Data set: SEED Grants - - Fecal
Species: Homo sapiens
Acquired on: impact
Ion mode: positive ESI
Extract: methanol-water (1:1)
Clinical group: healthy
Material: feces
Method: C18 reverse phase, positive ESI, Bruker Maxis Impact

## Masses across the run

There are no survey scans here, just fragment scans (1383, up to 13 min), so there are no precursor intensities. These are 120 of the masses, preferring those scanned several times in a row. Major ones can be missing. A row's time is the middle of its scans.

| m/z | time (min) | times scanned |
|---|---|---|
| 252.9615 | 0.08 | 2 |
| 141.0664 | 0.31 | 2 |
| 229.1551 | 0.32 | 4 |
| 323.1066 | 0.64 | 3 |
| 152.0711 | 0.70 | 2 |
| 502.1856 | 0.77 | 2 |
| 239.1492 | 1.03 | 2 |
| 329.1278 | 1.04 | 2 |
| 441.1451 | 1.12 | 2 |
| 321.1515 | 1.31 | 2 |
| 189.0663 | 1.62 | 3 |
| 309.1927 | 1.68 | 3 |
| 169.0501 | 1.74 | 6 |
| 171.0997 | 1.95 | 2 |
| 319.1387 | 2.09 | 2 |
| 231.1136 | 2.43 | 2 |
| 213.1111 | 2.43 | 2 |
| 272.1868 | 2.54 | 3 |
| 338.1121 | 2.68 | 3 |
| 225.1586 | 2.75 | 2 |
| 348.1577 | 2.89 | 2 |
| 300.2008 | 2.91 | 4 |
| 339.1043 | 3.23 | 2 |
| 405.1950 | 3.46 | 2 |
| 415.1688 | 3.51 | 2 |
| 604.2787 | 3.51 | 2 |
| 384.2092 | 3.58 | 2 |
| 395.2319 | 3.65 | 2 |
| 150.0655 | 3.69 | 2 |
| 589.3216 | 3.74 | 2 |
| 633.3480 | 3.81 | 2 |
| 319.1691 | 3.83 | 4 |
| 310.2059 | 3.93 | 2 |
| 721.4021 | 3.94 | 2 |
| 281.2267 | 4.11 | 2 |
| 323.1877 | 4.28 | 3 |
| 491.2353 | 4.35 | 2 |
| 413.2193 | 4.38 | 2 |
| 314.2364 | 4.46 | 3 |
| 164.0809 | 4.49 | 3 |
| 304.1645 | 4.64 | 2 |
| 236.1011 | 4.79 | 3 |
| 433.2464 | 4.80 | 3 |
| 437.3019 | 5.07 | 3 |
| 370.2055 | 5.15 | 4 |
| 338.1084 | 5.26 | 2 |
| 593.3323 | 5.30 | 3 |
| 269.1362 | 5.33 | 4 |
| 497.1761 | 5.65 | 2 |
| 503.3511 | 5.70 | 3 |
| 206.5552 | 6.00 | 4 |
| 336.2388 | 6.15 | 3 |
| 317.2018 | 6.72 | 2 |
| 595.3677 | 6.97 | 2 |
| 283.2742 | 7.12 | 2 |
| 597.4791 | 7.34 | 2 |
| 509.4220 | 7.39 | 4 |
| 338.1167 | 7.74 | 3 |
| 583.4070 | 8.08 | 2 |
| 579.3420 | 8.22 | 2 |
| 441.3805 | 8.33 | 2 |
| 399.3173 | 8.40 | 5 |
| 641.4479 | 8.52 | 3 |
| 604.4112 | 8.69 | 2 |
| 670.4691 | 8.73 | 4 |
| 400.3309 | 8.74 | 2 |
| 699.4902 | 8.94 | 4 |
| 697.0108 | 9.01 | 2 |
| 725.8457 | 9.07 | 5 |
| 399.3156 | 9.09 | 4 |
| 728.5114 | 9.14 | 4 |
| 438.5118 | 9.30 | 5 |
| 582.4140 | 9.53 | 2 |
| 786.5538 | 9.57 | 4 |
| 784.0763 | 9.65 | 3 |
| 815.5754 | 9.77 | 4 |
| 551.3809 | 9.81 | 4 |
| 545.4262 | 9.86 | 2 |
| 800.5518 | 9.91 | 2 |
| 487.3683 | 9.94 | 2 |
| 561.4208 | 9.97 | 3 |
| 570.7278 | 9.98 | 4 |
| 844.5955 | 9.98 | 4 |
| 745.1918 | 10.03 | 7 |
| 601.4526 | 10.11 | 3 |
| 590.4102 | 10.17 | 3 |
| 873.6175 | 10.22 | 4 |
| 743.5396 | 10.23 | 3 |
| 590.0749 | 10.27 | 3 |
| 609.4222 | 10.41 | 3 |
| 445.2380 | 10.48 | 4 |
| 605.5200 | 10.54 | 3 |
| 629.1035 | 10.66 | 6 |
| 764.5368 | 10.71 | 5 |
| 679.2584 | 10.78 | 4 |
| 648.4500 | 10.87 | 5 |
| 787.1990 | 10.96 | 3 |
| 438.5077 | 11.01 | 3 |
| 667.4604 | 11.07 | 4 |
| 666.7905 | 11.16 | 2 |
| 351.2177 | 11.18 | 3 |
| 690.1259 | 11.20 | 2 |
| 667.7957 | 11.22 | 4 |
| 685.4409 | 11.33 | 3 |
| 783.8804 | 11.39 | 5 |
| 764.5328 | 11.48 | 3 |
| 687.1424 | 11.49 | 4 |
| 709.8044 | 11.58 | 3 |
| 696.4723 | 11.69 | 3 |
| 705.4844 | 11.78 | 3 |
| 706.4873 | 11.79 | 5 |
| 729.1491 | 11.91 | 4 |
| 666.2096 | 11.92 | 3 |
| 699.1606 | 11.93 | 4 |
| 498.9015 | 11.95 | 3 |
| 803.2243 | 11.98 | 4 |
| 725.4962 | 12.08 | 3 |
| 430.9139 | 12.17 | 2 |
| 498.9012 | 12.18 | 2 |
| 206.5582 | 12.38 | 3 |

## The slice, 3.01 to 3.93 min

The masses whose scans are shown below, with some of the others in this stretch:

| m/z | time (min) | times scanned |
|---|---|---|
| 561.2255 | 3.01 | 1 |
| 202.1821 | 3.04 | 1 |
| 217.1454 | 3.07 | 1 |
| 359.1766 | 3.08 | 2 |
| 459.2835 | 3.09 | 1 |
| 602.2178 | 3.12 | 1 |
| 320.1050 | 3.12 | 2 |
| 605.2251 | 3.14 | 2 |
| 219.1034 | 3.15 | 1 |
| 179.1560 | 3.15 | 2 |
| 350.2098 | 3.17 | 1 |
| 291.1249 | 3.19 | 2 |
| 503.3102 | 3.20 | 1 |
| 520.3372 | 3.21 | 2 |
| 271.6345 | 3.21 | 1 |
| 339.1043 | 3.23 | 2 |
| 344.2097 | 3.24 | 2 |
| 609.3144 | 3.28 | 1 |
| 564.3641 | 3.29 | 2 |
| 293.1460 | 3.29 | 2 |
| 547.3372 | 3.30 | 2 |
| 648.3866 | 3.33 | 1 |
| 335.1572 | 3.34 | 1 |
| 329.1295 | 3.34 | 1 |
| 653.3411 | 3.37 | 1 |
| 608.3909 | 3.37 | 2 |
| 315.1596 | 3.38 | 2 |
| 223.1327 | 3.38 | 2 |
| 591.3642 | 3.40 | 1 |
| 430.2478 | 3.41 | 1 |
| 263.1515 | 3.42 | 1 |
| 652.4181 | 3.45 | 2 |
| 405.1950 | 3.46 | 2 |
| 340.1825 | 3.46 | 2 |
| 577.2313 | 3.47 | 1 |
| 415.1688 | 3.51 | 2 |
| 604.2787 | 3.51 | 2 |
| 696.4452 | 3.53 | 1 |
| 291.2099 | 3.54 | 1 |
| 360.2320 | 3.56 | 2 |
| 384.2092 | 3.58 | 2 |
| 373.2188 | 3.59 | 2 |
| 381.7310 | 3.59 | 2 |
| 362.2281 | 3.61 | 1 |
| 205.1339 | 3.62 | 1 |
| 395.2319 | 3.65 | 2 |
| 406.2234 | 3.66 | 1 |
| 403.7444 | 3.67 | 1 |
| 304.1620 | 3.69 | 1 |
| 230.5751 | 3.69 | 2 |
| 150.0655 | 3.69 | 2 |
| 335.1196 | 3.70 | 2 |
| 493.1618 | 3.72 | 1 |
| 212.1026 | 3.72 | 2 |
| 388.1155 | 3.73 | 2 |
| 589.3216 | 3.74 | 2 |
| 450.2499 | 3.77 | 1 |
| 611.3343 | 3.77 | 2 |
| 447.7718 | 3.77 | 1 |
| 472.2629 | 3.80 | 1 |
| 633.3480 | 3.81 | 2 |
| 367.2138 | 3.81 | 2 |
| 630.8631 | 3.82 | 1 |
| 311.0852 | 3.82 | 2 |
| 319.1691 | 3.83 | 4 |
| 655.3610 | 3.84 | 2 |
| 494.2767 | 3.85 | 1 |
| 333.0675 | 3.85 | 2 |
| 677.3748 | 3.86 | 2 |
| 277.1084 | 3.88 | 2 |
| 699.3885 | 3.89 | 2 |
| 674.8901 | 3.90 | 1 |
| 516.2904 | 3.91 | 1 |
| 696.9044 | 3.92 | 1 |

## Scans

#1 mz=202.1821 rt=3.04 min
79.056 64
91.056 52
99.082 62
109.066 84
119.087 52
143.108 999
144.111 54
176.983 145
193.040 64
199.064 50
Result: Ion formula probably C11H24NO2+. This scan alone may not settle the call.
Peak formulas, by exact mass:
- 143.108: C8H15O2+ loss of C3H9N
- 109.066: C7H9O+
- 99.082: C6H11O+
- 91.056: C7H7+

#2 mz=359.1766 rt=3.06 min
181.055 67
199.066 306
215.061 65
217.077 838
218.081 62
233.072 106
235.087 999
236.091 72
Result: Ranked ion formulas (unconfirmed): C20H24FN2O3+, score 0.12. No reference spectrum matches.

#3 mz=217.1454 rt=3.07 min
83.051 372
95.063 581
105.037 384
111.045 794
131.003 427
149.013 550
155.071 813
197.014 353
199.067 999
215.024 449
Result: Formula: undetermined. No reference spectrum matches.

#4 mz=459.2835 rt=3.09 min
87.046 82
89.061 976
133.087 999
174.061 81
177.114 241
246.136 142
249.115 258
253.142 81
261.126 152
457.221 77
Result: Likely decaethylene glycol, OCCOCCOCCOCCOCCOCCOCCOCCOCCOCCO (C20H42O11, [M+H]+). Class: Organooxygen compounds.
Peak formulas, by exact mass:
- 249.115: C14H17O4+
- 177.114: C8H17O4+ (*CCOCCOCCOCCO)
- 133.087: C6H13O3+ (*CCOCCOCCO)
- 89.061: C4H9O2+ (*CCOCCO)
- 87.046: C4H7O2+
Candidates for C20H42O11 [M+H]+, with the chance of each:
- decaethylene glycol, OCCOCCOCCOCCOCCOCCOCCOCCOCCOCCO, p=0.82
- none of these, p=0.18

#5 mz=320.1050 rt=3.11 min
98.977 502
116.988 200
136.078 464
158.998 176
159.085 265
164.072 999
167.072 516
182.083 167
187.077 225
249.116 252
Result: Probably not a sample metabolite as such: calcium adduct ion, CaC14H20N2O4+.

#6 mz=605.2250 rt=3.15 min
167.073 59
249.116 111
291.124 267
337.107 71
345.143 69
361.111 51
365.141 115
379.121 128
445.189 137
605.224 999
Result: [M+Na]+ of C28H38O13; a weak lead is Lyoniresinol 9'-glucoside, COc1cc(C2c3c(cc(OC)c(O)c3OC)CC(CO)C2COC2OC(CO)C(O)C(O)C2O)cc(OC)c1O or something close to it. This scan alone may not settle the call.
Peak formulas, by exact mass:
- 605.224: C28H38NaO13+ (precursor)
- 337.107: C18H18NaO5+

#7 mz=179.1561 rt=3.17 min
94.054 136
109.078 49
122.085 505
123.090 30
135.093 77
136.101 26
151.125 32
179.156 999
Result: Ion C11H19N2+, likely [M+H]+ of C11H18N2; structure open.
Peak formulas, by exact mass:
- 179.156: C11H19N2+ (precursor)
- 151.125: C9H15N2+ loss of C2H4
- 135.093: C8H11N2+ loss of C3H8
- 109.078: C6H9N2+ loss of C5H10

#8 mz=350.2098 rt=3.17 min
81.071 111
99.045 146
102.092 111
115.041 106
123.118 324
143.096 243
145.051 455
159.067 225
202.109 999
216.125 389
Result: Ion formula probably C18H28N3O4+. This spectrum alone may not be enough to confirm it.
Peak formulas, by exact mass:
- 216.125: C10H18NO4+
- 202.109: C9H16NO4+
- 159.067: C7H11O4+
- 145.051: C6H9O4+
- 123.118: C9H15+
- 115.041: C5H7O3+
- 102.092: C5H12NO+
- 99.045: C5H7O2+
- 81.071: C6H9+

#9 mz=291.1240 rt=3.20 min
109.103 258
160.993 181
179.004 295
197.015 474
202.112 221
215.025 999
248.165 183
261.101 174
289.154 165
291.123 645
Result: Ion formula probably C14H20NaO5+. This scan alone may not settle the call. Some main peaks are unassigned, so the spectrum may be mixed.

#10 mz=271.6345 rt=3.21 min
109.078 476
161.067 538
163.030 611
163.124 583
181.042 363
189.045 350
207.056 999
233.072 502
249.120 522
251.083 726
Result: Formula: undetermined. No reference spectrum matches.

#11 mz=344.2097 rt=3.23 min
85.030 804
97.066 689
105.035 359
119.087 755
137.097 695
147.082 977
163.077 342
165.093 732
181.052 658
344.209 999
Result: Ion formula probably C17H30NO6+. This scan alone may not settle the call.
Peak formulas, by exact mass:
- 344.209: C17H30NO6+ (precursor)
- 181.052: C9H9O4+
- 165.093: C10H13O2+
- 163.077: C10H11O2+
- 147.082: C10H11O+
- 137.097: C9H13O+
- 119.087: C9H11+
- 105.035: C7H5O+
- 97.066: C6H9O+
- 85.030: C4H5O2+

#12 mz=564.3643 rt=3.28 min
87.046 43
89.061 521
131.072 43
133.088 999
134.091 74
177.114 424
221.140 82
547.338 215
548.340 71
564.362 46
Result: dodecaethylene glycol, C24H50O13, [M+NH4]+, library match (level 2). SMILES OCCOCCOCCOCCOCCOCCOCCOCCOCCOCCOCCOCCO. Compound class: Organooxygen compounds.
Peak formulas, by exact mass:
- 564.362: C24H54NO13+ (precursor)
- 547.338: C24H51O13+ loss of NH3
- 221.140: C10H21O5+ (*CCOCCOCCOCCOCCO)
- 177.114: C8H17O4+ (*CCOCCOCCOCCO)
- 133.088: C6H13O3+ (*CCOCCOCCO)
- 131.072: C6H11O3+
- 89.061: C4H9O2+ (*CCOCCO)
- 87.046: C4H7O2+

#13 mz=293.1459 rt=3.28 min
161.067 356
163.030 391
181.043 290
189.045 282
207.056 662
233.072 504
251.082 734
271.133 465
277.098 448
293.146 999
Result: Probably not a sample metabolite as such: calcium adduct ion, CaC15H25O3+.

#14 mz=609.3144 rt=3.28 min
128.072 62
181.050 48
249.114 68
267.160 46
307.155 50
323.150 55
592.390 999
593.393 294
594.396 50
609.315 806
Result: Ion formula probably C26H50NaO14+. Another ion of the same compound would help confirm this. Some main peaks are unassigned, so the spectrum may be mixed.

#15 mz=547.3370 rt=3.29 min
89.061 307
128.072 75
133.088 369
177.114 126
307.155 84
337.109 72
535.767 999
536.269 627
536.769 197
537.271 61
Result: Elutes with scan 12, and the two masses fit one molecule, C24H50O13, as [M+NH4]+ there and [M+H]+ here. So this ion is probably C24H51O13+.

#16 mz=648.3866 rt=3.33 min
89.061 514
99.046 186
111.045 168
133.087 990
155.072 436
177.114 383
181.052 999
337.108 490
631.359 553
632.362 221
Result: Ion formula probably C28H58NO15+.
Peak formulas, by exact mass:
- 631.359: C28H55O15+ loss of NH3
- 337.108: C20H17O5+
- 177.114: C8H17O4+
- 155.072: C8H11O3+
- 133.087: C6H13O3+
- 111.045: C6H7O2+
- 99.046: C5H7O2+
- 89.061: C4H9O2+

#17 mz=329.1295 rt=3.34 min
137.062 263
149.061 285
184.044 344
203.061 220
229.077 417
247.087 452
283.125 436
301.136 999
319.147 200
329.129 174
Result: Reads as metal adduct ion. This scan alone may not settle the call.

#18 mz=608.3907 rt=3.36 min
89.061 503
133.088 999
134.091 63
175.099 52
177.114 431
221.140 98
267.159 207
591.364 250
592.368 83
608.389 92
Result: Formula C26H54O14, ion [M+NH4]+. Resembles HO-PEG13-OH (OCCOCCOCCOCCOCCOCCOCCOCCOCCOCCOCCOCCOCCO) but not peak for peak; possibly an isomer.
Peak formulas, by exact mass:
- 608.389: C26H58NO14+ (precursor)
- 221.140: C10H21O5+
- 177.114: C8H17O4+
- 133.088: C6H13O3+
- 89.061: C4H9O2+

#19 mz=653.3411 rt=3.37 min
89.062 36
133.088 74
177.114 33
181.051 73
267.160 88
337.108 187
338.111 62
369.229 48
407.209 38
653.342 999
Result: Ion formula probably C28H54NaO15+. Another ion of the same compound would help confirm this.
Peak formulas, by exact mass:
- 653.342: C28H54NaO15+ (precursor)
- 369.229: C18H34NaO6+
- 181.051: C9H9O4+
- 177.114: C8H17O4+

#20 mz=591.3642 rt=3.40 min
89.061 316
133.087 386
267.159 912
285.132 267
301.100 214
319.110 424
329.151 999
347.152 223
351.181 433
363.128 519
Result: Appears at about the same time as scan 18, and the two masses fit one molecule, C26H54O14, as [M+NH4]+ there and [M+H]+ here. That would make the ion C26H55O14+.

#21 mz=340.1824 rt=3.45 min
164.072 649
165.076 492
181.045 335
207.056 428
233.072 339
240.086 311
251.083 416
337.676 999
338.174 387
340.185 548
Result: Formula: undetermined. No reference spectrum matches.

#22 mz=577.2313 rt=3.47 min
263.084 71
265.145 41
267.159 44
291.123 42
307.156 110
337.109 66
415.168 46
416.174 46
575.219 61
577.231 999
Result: Ranked ion formulas (unconfirmed): C27H37N4O8S+, score 0.29. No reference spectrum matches.

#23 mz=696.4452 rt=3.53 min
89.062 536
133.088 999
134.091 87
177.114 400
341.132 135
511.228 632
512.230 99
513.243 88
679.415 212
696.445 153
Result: Ion formula probably C30H66NO16+. Class: Organooxygen compounds.
Peak formulas, by exact mass:
- 696.445: C30H66NO16+ (precursor)
- 679.415: C30H63O16+ loss of NH3
- 511.228: C18H39O16+
- 177.114: C8H17O4+
- 89.062: C4H9O2+

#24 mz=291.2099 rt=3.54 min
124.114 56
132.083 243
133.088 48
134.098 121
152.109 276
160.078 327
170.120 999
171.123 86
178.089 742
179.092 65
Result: Ion formula probably C17H27N2O2+. This scan alone may not settle the call.
Peak formulas, by exact mass:
- 178.089: C10H12NO2+
- 160.078: C10H10NO+
- 134.098: C9H12N+
- 132.083: C9H10N+
- 124.114: C8H14N+

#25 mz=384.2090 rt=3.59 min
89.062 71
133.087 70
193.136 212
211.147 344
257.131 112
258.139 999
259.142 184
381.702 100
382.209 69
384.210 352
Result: Ranked ion formulas (unconfirmed): C22H27FN3O2+, score 0.15. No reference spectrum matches.

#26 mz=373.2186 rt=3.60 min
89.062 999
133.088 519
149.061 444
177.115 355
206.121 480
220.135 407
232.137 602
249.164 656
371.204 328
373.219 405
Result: Ion formula probably C19H33O7+. This scan alone may not settle the call. Some main peaks are unassigned, so the spectrum may be mixed.

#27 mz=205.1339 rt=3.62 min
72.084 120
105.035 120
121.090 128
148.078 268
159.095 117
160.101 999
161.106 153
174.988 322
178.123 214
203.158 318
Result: Ion formula probably C10H18N2NaO+. Another ion of the same compound would help confirm this. Some main peaks are unassigned, so the spectrum may be mixed.

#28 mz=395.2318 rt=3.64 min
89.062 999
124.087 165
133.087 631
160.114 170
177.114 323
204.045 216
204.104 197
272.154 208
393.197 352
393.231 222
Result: Small ions: 89.062 C4H9O2+. Commonly read as 89.062 (polyethylene glycol unit), though other structures fit. Formula: undetermined. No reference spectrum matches.

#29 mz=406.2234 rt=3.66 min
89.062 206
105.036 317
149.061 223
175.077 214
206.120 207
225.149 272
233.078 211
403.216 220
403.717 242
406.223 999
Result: Small ions: 89.062 C4H9O2+. Commonly read as 89.062 (polyethylene glycol unit), though other structures fit. Formula: undetermined. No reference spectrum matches.

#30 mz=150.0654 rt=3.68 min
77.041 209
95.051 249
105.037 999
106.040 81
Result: Ion formula probably C7H8N3O+. This scan alone may not settle the call. Some main peaks are unassigned, so the spectrum may be mixed.

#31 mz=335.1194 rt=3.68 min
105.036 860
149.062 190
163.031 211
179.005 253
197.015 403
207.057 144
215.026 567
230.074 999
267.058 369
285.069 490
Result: Precursor loses C5H8 to 267.058. Ranked ion formulas (unconfirmed): C15H19N4O3S+, score 0.11. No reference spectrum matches.

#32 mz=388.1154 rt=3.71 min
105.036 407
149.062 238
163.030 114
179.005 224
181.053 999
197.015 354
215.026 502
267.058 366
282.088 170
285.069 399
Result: Ranked ion formulas (unconfirmed): C15H22N3O7S+, score 0.15. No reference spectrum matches.

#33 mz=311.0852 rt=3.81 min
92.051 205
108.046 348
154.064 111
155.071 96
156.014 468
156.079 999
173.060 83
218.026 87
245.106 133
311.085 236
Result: [M+H]+ of C12H14N4O4S; best candidate, uncertain: Sulfadimethoxine, COc1cc(NS(=O)(=O)c2ccc(N)cc2)nc(OC)n1. Class: Benzene and substituted derivatives. This scan alone may not settle the call.
Peak formulas, by exact mass:
- 311.085: C12H15N4O4S+ (precursor)
- 245.106: C12H13N4O2+ loss of H2O2S
- 155.071: C8H11O3+
Candidates for C12H14N4O4S [M+H]+, with the chance of each:
- Sulfadimethoxine, COc1cc(NS(=O)(=O)c2ccc(N)cc2)nc(OC)n1, p=0.64
- sulphamoprine, COc1cc(OC)nc(NS(=O)(=O)c2ccc(N)cc2)n1, p=0.08
- Sulfadoxine, COc1ncnc(NS(=O)(=O)c2ccc(N)cc2)c1OC, p=0.04
- none of these, p=0.24

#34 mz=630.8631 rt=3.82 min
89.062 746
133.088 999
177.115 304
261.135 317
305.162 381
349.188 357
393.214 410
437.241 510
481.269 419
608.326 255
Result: Small ions: 89.062 C4H9O2+. Commonly read as 89.062 (polyethylene glycol unit), though other structures fit. Formula: undetermined. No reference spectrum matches.

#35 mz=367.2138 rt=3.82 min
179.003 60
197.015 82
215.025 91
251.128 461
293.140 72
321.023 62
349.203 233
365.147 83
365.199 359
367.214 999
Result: Ion formula probably C20H31O6+.

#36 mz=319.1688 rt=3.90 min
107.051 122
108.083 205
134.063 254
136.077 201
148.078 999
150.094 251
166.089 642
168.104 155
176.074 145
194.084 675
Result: Ion formula probably C17H23N2O4+. This scan alone may not settle the call. Some main peaks are unassigned, so the spectrum may be mixed.

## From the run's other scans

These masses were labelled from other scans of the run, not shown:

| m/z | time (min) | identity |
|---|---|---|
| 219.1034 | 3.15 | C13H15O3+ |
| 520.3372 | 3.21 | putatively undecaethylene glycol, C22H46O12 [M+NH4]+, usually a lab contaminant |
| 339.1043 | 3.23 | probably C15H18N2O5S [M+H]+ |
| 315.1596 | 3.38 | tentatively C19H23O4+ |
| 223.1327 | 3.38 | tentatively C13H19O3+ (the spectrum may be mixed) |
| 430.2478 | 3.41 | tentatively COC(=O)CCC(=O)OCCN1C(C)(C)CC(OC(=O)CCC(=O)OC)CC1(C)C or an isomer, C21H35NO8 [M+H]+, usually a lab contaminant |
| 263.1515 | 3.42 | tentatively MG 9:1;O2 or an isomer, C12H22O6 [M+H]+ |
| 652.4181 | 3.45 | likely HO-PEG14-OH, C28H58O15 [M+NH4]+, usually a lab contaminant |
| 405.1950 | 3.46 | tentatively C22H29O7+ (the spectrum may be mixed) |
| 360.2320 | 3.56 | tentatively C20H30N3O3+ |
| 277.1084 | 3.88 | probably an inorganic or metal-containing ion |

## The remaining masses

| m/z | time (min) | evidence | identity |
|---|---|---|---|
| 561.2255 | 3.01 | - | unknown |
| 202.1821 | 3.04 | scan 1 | tentatively C11H24NO2+ |
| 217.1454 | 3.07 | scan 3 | unknown |
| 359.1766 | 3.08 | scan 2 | unknown |
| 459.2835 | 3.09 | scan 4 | likely decaethylene glycol, C20H42O11 [M+H]+, usually a lab contaminant |
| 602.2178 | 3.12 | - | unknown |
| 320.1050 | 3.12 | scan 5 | probably a calcium adduct ion |
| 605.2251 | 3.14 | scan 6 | tentatively Lyoniresinol 9'-glucoside or an isomer, C28H38O13 [M+Na]+ |
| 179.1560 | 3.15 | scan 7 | probably C11H18N2 [M+H]+ |
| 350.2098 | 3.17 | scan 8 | tentatively C18H28N3O4+ |
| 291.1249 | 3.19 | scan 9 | tentatively C14H20NaO5+ (the spectrum may be mixed) |
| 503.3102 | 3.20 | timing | probably [M+H]+ of the molecule that gives 520.3372 (putatively undecaethylene glycol), usually a lab contaminant |
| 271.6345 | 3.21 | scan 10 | unknown |
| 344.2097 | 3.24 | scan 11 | tentatively C17H30NO6+ |
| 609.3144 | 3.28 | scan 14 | tentatively C26H50NaO14+ (the spectrum may be mixed) |
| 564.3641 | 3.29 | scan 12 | putatively dodecaethylene glycol, C24H50O13 [M+NH4]+, usually a lab contaminant |
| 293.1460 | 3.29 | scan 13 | probably a calcium adduct ion |
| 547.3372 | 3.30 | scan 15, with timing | probably [M+H]+ of the molecule that gives 564.3641 (putatively dodecaethylene glycol), usually a lab contaminant |
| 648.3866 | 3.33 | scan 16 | tentatively C28H58NO15+ |
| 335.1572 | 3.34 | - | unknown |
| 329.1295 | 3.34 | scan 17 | probably a metal adduct ion |
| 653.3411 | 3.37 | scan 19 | tentatively C28H54NaO15+ |
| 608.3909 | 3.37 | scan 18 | tentatively HO-PEG13-OH or an isomer, C26H54O14 [M+NH4]+, usually a lab contaminant |
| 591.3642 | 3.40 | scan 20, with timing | probably [M+H]+ of the molecule that gives 608.3909 (tentatively HO-PEG13-OH or an isomer), usually a lab contaminant |
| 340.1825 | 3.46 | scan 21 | unknown |
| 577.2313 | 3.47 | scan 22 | unknown |
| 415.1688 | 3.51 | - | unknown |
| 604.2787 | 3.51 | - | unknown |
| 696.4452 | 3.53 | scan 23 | tentatively C30H66NO16+, in a PEG-type series, so probably a contaminant |
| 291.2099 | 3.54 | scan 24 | tentatively C17H27N2O2+ |
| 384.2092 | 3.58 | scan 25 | unknown |
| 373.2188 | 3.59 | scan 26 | tentatively C19H33O7+ (the spectrum may be mixed) |
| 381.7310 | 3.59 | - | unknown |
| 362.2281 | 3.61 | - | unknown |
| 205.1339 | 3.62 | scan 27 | tentatively C10H18N2NaO+ (the spectrum may be mixed) |
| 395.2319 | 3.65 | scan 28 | unknown |
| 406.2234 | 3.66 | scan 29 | unknown |
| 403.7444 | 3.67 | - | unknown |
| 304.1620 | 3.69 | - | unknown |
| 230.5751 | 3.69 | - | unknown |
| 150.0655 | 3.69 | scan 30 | tentatively C7H8N3O+ (the spectrum may be mixed) |
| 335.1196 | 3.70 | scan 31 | unknown |
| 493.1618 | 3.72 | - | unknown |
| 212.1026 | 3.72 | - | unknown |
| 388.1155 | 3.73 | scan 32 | unknown |
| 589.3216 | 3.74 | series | probably a PEG-type polymer or detergent, in a series with steps of C2H4O |
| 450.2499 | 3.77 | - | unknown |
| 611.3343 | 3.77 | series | probably a PEG-type polymer or detergent, in a series with steps of C2H4O |
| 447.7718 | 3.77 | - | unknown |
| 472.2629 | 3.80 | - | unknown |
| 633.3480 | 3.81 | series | probably a PEG-type polymer or detergent, in a series with steps of C2H4O |
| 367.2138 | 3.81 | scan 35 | tentatively C20H31O6+ |
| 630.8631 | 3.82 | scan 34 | unknown |
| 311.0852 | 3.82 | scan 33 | tentatively Sulfadimethoxine, C12H14N4O4S [M+H]+, often an added standard |
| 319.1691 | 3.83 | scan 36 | tentatively C17H23N2O4+ (the spectrum may be mixed) |
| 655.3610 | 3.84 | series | probably a PEG-type polymer or detergent, in a series with steps of C2H4O |
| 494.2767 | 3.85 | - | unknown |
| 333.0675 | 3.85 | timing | probably [M+Na]+ of the molecule that gives 311.0852 (tentatively Sulfadimethoxine), often an added standard |
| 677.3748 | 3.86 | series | probably a PEG-type polymer or detergent, in a series with steps of C2H4O |
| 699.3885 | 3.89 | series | probably a PEG-type polymer or detergent, in a series with steps of C2H4O |
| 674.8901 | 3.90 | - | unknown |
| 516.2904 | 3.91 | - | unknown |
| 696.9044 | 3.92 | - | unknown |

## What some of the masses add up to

- At 3.21 min, 2 masses probably come from one molecule, putatively undecaethylene glycol (C22H46O12), usually a lab contaminant: 520.3372 [M+NH4]+ and 503.3102 [M+H]+.
- At 3.29 min, 2 masses probably come from one molecule, putatively dodecaethylene glycol (C24H50O13), usually a lab contaminant: 564.3641 [M+NH4]+ and 547.3372 [M+H]+.
- At 3.37 min, 2 masses probably come from one molecule, tentatively HO-PEG13-OH or an isomer (C26H54O14), usually a lab contaminant: 608.3909 [M+NH4]+ and 591.3642 [M+H]+.
- At 3.82 min, 2 masses probably come from one molecule, tentatively Sulfadimethoxine (C12H14N4O4S), often an added standard: 311.0852 [M+H]+ and 333.0675 [M+Na]+.